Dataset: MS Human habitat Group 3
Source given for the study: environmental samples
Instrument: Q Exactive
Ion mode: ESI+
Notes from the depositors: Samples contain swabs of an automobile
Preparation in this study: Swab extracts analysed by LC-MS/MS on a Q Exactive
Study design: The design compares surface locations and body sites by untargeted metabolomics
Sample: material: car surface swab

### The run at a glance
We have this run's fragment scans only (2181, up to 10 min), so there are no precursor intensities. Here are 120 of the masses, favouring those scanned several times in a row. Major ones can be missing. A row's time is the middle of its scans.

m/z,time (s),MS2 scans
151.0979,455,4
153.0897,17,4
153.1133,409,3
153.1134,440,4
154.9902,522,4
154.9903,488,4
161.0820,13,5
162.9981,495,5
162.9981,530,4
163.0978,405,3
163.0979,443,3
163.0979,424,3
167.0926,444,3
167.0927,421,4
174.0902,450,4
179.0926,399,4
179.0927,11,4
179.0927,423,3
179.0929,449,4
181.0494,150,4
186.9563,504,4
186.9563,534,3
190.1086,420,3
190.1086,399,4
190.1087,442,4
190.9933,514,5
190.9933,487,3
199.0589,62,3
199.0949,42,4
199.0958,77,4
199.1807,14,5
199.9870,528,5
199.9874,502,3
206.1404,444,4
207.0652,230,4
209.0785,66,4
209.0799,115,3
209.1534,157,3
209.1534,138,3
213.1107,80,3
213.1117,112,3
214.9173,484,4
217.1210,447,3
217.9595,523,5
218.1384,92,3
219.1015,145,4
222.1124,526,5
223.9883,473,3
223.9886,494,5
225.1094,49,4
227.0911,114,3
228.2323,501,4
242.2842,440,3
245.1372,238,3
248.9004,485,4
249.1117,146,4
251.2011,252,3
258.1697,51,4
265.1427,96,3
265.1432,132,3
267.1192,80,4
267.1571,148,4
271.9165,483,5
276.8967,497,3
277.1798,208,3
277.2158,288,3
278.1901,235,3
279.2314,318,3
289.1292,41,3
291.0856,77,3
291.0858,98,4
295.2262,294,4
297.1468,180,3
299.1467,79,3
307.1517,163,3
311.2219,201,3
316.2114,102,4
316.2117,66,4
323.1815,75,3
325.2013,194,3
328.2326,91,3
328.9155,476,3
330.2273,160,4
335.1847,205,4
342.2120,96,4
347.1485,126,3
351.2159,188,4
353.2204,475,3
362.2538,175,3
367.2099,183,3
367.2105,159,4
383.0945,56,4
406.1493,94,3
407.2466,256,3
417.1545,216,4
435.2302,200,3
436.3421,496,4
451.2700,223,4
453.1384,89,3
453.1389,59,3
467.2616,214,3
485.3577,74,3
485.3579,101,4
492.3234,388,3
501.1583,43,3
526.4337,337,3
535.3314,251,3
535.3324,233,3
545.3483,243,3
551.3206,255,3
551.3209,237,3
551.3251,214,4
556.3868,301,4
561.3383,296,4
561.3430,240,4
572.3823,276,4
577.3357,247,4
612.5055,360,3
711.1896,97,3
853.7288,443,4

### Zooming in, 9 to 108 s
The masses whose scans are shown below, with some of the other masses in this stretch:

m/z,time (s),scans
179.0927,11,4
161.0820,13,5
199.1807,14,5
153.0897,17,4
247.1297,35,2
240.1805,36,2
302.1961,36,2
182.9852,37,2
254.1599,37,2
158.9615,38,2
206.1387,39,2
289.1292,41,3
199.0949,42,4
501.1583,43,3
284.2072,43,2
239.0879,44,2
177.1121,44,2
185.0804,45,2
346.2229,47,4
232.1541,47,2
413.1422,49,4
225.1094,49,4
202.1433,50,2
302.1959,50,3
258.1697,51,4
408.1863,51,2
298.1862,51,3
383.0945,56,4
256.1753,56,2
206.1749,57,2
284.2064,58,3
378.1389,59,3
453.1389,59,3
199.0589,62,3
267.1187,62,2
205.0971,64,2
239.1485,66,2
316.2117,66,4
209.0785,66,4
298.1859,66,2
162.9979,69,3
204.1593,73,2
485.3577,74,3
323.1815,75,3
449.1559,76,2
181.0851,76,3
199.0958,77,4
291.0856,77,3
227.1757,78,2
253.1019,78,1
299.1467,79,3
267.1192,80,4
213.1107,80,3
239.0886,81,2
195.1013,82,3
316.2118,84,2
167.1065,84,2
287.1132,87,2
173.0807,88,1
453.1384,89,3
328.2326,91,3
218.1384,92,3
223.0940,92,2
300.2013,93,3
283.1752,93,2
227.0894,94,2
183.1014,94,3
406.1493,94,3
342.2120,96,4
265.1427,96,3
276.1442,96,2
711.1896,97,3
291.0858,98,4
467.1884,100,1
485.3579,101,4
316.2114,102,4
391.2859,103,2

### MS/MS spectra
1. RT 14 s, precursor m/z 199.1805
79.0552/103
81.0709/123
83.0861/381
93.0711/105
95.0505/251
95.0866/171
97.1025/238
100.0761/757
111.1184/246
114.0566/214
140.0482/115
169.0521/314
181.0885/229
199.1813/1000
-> Best ion formula, uncertain: C11H23N2O+. This spectrum alone may not be enough to confirm it.

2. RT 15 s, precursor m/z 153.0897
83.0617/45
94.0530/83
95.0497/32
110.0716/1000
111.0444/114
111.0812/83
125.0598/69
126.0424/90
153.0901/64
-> Ion C9H13O2+, likely [M+H]+ of C9H12O2; structure open.

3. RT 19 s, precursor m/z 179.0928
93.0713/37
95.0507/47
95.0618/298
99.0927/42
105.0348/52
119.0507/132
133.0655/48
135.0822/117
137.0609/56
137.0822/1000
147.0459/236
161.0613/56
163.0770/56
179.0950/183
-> Best ion formula, uncertain: C8H11N4O+. This scan alone may not settle the call. (p = 0.78).
Peaks:
  137.0822 C6H9N4+ loss of C2H2O
  179.0950 C8H11N4O+ (precursor)

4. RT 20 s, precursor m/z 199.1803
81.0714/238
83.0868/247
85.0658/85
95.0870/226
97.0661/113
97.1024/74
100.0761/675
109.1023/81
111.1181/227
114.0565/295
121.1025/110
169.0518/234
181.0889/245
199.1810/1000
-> Best ion formula, uncertain: C11H23N2O+. This spectrum alone may not be enough to confirm it.

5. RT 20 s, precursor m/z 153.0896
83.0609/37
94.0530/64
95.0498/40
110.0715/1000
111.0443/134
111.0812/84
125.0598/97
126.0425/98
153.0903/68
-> Ion C9H13O2+, likely [M+H]+ of C9H12O2; structure open.

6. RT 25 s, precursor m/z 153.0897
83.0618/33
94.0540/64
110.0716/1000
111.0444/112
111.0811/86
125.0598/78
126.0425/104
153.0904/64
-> Ion C9H13O2+, likely [M+H]+ of C9H12O2; structure open.

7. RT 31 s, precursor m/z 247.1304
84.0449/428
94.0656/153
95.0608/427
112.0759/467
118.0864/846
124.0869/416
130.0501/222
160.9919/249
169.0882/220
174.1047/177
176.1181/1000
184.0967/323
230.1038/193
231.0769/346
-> Precursor loses NH3 to 230.1038. By mass alone: 130.0501 C5H8NO3+, 124.0869 C6H10N3+, 118.0864 C5H12NO2+, 112.0759 C6H10NO+, 95.0608 C5H7N2+, 94.0656 C6H8N+, 84.0449 C4H6NO+.

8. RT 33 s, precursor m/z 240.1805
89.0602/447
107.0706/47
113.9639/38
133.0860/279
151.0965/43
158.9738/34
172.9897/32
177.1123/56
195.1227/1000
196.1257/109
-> [M+NH4]+ of C10H22O5, probably 3,6,9,12-Tetraoxatetradecan-1-ol, CCOCCOCCOCCOCCO. (p = 0.73). Likely class: Organooxygen compounds.
Candidates for C10H22O5 [M+NH4]+, with the chance of each:
  3,6,9,12-Tetraoxatetradecan-1-ol, CCOCCOCCOCCOCCO 0.73
  none of these 0.27
Peaks:
  89.0602 C4H9O2+
  107.0706 C4H11O3+ from *OCCOCCO
  151.0965 C6H15O4+ from *OCCOCCOCCO
  177.1123 C8H17O4+
  195.1227 C8H19O5+ loss of C2H7N

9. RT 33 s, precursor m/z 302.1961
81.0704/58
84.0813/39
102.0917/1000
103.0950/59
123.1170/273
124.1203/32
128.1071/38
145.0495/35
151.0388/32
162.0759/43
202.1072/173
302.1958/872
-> [M+H]+ of C15H27NO5; a weak lead is CC1(C)CC(OC(=O)CCC(=O)O)CC(C)(C)N1CCO or something close to it. (p = 0.50).
Peaks:
  81.0704 C6H9+
  102.0917 C5H12NO+
  123.1170 C9H15+
  162.0759 C6H12NO4+
  202.1072 C9H16NO4+
  302.1958 C15H28NO5+ (precursor)

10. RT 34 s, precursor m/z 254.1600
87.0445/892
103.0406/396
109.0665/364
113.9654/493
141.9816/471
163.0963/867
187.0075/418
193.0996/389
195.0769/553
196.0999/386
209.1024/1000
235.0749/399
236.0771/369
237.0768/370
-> Best ion formula, uncertain: C10H24NO6+. This scan alone may not settle the call. Some main peaks are unassigned, so the spectrum may be mixed.

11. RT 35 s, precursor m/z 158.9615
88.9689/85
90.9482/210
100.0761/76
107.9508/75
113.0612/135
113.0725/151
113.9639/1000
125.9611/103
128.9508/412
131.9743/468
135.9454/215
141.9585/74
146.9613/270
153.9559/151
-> Likely salt cluster ion. (p = 0.80)

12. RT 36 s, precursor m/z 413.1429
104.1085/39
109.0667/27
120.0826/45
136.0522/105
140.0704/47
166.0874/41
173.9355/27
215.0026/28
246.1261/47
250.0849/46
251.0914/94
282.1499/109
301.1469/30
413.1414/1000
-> Precursor loses C6H10O5 to 251.0914. By mass alone: 140.0704 C7H10NO2+.

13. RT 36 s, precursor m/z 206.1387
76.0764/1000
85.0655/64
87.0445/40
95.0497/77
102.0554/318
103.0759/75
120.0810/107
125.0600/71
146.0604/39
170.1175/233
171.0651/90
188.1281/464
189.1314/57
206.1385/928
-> Formula C9H19NO4, ion [M+H]+. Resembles Dexpanthenol (CC(C)(CO)C(O)C(=O)NCCCO) but not peak for peak; possibly an isomer.
Peaks:
  76.0764 C3H10NO+
  85.0655 C5H9O+
  95.0497 C6H7O+
  102.0554 C4H8NO2+
  103.0759 C5H11O2+
  170.1175 C9H16NO2+ loss of 2 H2O
  188.1281 C9H18NO3+ loss of H2O
  206.1385 C9H20NO4+ (precursor)

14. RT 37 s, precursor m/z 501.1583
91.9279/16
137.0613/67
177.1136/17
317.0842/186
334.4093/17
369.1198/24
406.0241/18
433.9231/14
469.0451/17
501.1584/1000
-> Ion C20H30NaO13+, likely [M+Na]+ of C20H30O13; structure open. (p = 0.92). Likely class: Organooxygen compounds. This scan alone may not settle the call.
Peaks:
  317.0842 C11H18NaO9+
  369.1198 C17H21O9+
  501.1584 C20H30NaO13+ (precursor)

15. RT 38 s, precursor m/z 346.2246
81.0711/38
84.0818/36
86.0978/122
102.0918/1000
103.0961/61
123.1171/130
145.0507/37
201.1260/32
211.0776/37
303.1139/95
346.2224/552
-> By mass alone: 123.1171 C9H15+, 102.0918 C5H12NO+.

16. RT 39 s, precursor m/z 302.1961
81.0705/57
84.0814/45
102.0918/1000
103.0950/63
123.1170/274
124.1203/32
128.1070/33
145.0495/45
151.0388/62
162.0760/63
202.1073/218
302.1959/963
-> [M+H]+ of C15H27NO5; a weak lead is CC1(C)CC(OC(=O)CCC(=O)O)CC(C)(C)N1CCO or something close to it. (p = 0.51).
Peaks:
  81.0705 C6H9+
  84.0814 C5H10N+
  102.0918 C5H12NO+
  123.1170 C9H15+
  145.0495 C6H9O4+
  151.0388 C8H7O3+
  162.0760 C6H12NO4+
  202.1073 C9H16NO4+
  302.1959 C15H28NO5+ (precursor)

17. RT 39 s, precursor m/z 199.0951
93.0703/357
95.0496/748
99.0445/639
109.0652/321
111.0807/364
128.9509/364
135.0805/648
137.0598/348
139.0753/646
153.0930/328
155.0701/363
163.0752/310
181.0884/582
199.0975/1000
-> Precursor loses 2 H2O to 163.0752, C2H4O2 to 139.0753. By mass alone: 155.0701 C8H11O3+, 111.0807 C7H11O+, 109.0652 C7H9O+, 99.0445 C5H7O2+, 95.0496 C6H7O+, 93.0703 C7H9+.

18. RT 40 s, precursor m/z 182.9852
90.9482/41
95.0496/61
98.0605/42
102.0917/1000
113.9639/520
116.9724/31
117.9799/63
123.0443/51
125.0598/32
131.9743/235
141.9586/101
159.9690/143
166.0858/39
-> Reads as iron adduct ion (FeC5H7N2O2+). (p = 0.70)

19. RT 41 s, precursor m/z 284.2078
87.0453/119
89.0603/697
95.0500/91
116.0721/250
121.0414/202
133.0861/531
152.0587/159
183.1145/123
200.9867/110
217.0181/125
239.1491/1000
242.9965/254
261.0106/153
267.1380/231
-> Unknown.

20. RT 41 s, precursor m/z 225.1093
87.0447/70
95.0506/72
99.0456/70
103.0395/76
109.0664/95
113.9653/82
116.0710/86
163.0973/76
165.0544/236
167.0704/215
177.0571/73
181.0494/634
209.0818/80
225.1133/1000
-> Best ion formula, uncertain: C12H17O4+. (p = 0.90).
Peaks:
  87.0447 C4H7O2+
  103.0395 C4H7O3+
  165.0544 C9H9O3+ loss of C3H8O
  167.0704 C9H11O3+ loss of C3H6O
  181.0494 C9H9O4+ loss of C3H8
  209.0818 C11H13O4+ loss of CH4
  225.1133 C12H17O4+ (precursor)

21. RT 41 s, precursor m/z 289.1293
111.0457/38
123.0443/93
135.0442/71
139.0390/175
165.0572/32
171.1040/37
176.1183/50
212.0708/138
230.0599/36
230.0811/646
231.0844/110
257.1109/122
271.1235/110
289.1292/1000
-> Ion C14H17N4O3+, likely [M+H]+ of C14H16N4O3; structure open. (p = 0.76).
Peaks:
  123.0443 C7H7O2+
  135.0442 C8H7O2+
  139.0390 C7H7O3+
  176.1183 C10H14N3+
  212.0708 C13H10NO2+ loss of CH7N3O
  230.0811 C13H12NO3+ loss of CH5N3
  289.1292 C14H17N4O3+ (precursor)

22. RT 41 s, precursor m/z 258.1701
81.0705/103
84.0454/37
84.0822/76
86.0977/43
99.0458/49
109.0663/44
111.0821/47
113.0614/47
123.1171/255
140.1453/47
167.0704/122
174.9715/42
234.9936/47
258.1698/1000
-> Best ion formula, uncertain: C13H24NO4+.

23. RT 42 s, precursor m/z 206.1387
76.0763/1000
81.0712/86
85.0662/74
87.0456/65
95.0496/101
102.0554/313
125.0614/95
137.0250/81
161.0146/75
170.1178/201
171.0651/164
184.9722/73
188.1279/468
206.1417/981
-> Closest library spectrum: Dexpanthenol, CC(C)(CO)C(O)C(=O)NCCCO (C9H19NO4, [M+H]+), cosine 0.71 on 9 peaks; too weak to name it. Formula candidates: C9H20NO4+ 0.92. Top candidate: [M+H]+ of C9H19NO4. Assuming C9H20NO4+: fragment formulas: 188.1279 C9H18NO3+, 170.1178 C9H16NO2+, 102.0554 C4H8NO2+, 95.0496 C6H7O+, 76.0763 C3H10NO+. Precursor loses H2O to 188.1279, 2 H2O to 170.1178.

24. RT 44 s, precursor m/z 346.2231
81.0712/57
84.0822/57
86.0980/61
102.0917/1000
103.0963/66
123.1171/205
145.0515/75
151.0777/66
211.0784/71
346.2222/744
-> By mass alone: 123.1171 C9H15+, 102.0917 C5H12NO+.

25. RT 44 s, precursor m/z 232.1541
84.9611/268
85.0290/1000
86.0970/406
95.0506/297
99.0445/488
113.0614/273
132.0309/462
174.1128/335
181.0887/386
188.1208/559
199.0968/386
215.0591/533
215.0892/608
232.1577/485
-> Best ion formula, uncertain: C11H22NO4+. Some main peaks are unassigned, so the spectrum may be mixed.

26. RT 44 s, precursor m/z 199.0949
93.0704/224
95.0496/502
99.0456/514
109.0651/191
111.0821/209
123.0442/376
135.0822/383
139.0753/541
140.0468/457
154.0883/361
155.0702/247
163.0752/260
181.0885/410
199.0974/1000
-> Precursor loses 2 H2O to 163.0752, C2H4O2 to 139.0753. By mass alone: 155.0702 C8H11O3+, 123.0442 C7H7O2+, 109.0651 C7H9O+.

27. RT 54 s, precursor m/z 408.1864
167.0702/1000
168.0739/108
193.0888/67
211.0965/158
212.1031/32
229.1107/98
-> [M+NH4]+ of C17H26O10; a weak lead is COc1cc(CC(O)CO)cc(OC)c1OC1OC(CO)C(O)C(O)C1O or something close to it. (p = 0.53).
Peaks:
  167.0702 C9H11O3+
  211.0965 C11H15O4+

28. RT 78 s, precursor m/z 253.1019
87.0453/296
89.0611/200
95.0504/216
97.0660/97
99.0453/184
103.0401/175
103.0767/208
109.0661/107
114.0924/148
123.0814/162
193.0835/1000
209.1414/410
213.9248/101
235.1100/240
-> Not annotated.

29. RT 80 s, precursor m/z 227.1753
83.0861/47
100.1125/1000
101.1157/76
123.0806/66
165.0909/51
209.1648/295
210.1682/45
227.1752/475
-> The ion is C12H23N2O2+. (p = 0.98).
Peaks:
  83.0861 C6H11+
  100.1125 C6H14N+
  209.1648 C12H21N2O+ loss of H2O
  227.1752 C12H23N2O2+ (precursor)

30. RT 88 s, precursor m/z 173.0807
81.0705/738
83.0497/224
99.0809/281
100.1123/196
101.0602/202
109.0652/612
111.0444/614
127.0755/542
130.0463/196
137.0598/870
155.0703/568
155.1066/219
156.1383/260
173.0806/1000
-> The ion is C8H13O4+. (p = 1.00).
Peaks:
  81.0705 C6H9+ loss of C2H4O4
  83.0497 C5H7O+ loss of C3H6O3
  99.0809 C6H11O+ loss of C2H2O3
  101.0602 C5H9O2+ loss of C3H4O2
  109.0652 C7H9O+ loss of CH2O2 + H2O
  111.0444 C6H7O2+ loss of C2H6O2
  127.0755 C7H11O2+ loss of CH2O2
  137.0598 C8H9O2+ loss of 2 H2O
  155.0703 C8H11O3+ loss of H2O
  173.0806 C8H13O4+ (precursor)

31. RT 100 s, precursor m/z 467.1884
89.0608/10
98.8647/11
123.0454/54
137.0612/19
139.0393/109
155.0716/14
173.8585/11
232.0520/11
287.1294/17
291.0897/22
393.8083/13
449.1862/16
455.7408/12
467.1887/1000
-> The ion is C21H32NaO10+. This ion alone may not settle the call.

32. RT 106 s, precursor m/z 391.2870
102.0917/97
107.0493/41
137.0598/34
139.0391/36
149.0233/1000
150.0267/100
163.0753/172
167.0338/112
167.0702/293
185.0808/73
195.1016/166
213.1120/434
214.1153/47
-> Formula candidates: C21H43O4S+ 0.36. By mass alone: 102.0917 C5H12NO+.

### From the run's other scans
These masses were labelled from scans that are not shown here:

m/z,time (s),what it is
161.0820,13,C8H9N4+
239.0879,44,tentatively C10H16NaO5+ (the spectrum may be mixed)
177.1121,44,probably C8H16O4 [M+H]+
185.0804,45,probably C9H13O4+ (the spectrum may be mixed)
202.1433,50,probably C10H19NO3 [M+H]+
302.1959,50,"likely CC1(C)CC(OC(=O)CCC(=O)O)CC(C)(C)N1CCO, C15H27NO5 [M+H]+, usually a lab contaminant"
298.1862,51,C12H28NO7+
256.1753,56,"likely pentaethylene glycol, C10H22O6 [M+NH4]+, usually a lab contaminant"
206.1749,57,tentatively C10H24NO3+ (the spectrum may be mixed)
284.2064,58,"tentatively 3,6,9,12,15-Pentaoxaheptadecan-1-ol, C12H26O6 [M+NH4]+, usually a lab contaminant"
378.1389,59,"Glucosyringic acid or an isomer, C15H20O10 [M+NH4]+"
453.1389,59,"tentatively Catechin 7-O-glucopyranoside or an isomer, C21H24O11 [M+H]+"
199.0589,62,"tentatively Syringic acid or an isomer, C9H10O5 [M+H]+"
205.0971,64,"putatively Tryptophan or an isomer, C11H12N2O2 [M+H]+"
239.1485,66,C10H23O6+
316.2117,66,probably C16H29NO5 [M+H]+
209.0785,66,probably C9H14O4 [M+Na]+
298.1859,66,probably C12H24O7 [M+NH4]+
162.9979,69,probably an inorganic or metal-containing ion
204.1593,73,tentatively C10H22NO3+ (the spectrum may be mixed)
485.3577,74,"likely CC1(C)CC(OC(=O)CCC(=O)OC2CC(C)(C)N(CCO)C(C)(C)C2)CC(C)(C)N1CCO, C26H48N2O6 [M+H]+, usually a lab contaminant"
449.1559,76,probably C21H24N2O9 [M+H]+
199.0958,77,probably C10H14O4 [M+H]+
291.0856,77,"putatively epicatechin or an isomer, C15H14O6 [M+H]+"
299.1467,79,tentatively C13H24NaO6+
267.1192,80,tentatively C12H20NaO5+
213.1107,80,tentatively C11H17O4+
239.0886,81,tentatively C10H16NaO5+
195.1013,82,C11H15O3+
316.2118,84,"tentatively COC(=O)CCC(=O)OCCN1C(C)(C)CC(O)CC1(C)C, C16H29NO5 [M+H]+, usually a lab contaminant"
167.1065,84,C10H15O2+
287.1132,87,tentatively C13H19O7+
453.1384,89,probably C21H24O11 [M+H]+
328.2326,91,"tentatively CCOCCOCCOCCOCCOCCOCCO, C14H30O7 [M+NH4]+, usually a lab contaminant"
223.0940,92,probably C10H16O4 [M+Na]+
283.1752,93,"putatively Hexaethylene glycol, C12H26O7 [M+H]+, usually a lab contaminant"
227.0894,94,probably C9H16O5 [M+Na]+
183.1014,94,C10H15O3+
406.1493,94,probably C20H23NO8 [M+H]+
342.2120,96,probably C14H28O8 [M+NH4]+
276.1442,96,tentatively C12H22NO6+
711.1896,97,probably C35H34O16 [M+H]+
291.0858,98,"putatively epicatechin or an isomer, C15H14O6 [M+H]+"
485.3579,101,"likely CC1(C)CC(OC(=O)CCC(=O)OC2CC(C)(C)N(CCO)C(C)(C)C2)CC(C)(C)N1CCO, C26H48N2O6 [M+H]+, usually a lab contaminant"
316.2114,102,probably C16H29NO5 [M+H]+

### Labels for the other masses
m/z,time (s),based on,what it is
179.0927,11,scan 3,tentatively C8H11N4O+
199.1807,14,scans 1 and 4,tentatively C11H23N2O+
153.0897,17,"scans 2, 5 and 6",probably C9H12O2 [M+H]+
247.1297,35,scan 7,unknown
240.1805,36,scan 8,"likely 3,6,9,12-Tetraoxatetradecan-1-ol, C10H22O5 [M+NH4]+, usually a lab contaminant"
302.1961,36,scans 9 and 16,"tentatively CC1(C)CC(OC(=O)CCC(=O)O)CC(C)(C)N1CCO or an isomer, C15H27NO5 [M+H]+, usually a lab contaminant"
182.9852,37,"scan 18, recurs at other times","probably an iron adduct ion (perhaps background, or a peak's tail)"
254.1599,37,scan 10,tentatively C10H24NO6+ (the spectrum may be mixed)
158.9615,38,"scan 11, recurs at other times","probably a salt cluster ion (perhaps background, or a peak's tail)"
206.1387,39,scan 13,"tentatively Dexpanthenol or an isomer, C9H19NO4 [M+H]+"
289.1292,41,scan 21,probably C14H16N4O3 [M+H]+
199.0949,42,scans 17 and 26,unknown
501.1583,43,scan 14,probably C20H30O13 [M+Na]+
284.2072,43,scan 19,unknown
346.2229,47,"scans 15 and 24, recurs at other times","unknown (perhaps background, or a peak's tail)"
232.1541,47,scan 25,tentatively C11H22NO4+ (the spectrum may be mixed)
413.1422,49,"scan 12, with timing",probably [M+Na]+ of the molecule that gives 408.1863 (tentatively COc1cc(CC(O)CO)cc(OC)c1OC1OC(CO)C(O)C(O)C1O or an isomer)
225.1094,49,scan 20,tentatively C12H17O4+
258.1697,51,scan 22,tentatively C13H24NO4+
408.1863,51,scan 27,"tentatively COc1cc(CC(O)CO)cc(OC)c1OC1OC(CO)C(O)C(O)C1O or an isomer, C17H26O10 [M+NH4]+"
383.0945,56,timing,probably [M+Na]+ of the molecule that gives 378.1389 (Glucosyringic acid or an isomer)
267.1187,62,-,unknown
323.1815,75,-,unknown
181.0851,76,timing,probably [M+H-H2O]+ of the molecule that gives 199.0958 (C10H14O4)
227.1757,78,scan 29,C12H23N2O2+
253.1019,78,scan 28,unknown
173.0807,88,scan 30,C8H13O4+
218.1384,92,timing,probably [M+NH4]+ of the molecule that gives 223.0940 (C10H16O4)
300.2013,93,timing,"probably [M+NH4]+ of the molecule that gives 283.1752 (putatively Hexaethylene glycol), usually a lab contaminant"
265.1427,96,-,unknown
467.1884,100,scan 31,probably C21H32NaO10+
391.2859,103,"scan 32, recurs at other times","unknown (perhaps background, or a peak's tail)"

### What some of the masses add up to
- At 51 s, 2 masses probably come from one molecule, tentatively COc1cc(CC(O)CO)cc(OC)c1OC1OC(CO)C(O)C(O)C1O or an isomer (C17H26O10): 408.1863 [M+NH4]+ and 413.1422 [M+Na]+.
- At 59 s, 2 masses probably come from one molecule, Glucosyringic acid or an isomer (C15H20O10): 378.1389 [M+NH4]+ and 383.0945 [M+Na]+.
- At 77 s, 2 masses probably come from one molecule, C10H14O4: 199.0958 [M+H]+ and 181.0851 [M+H-H2O]+.
- At 92 s, 2 masses probably come from one molecule, C10H16O4: 223.0940 [M+Na]+ and 218.1384 [M+NH4]+.
- At 93 s, 2 masses probably come from one molecule, putatively Hexaethylene glycol (C12H26O7), usually a lab contaminant: 283.1752 [M+H]+ and 300.2013 [M+NH4]+.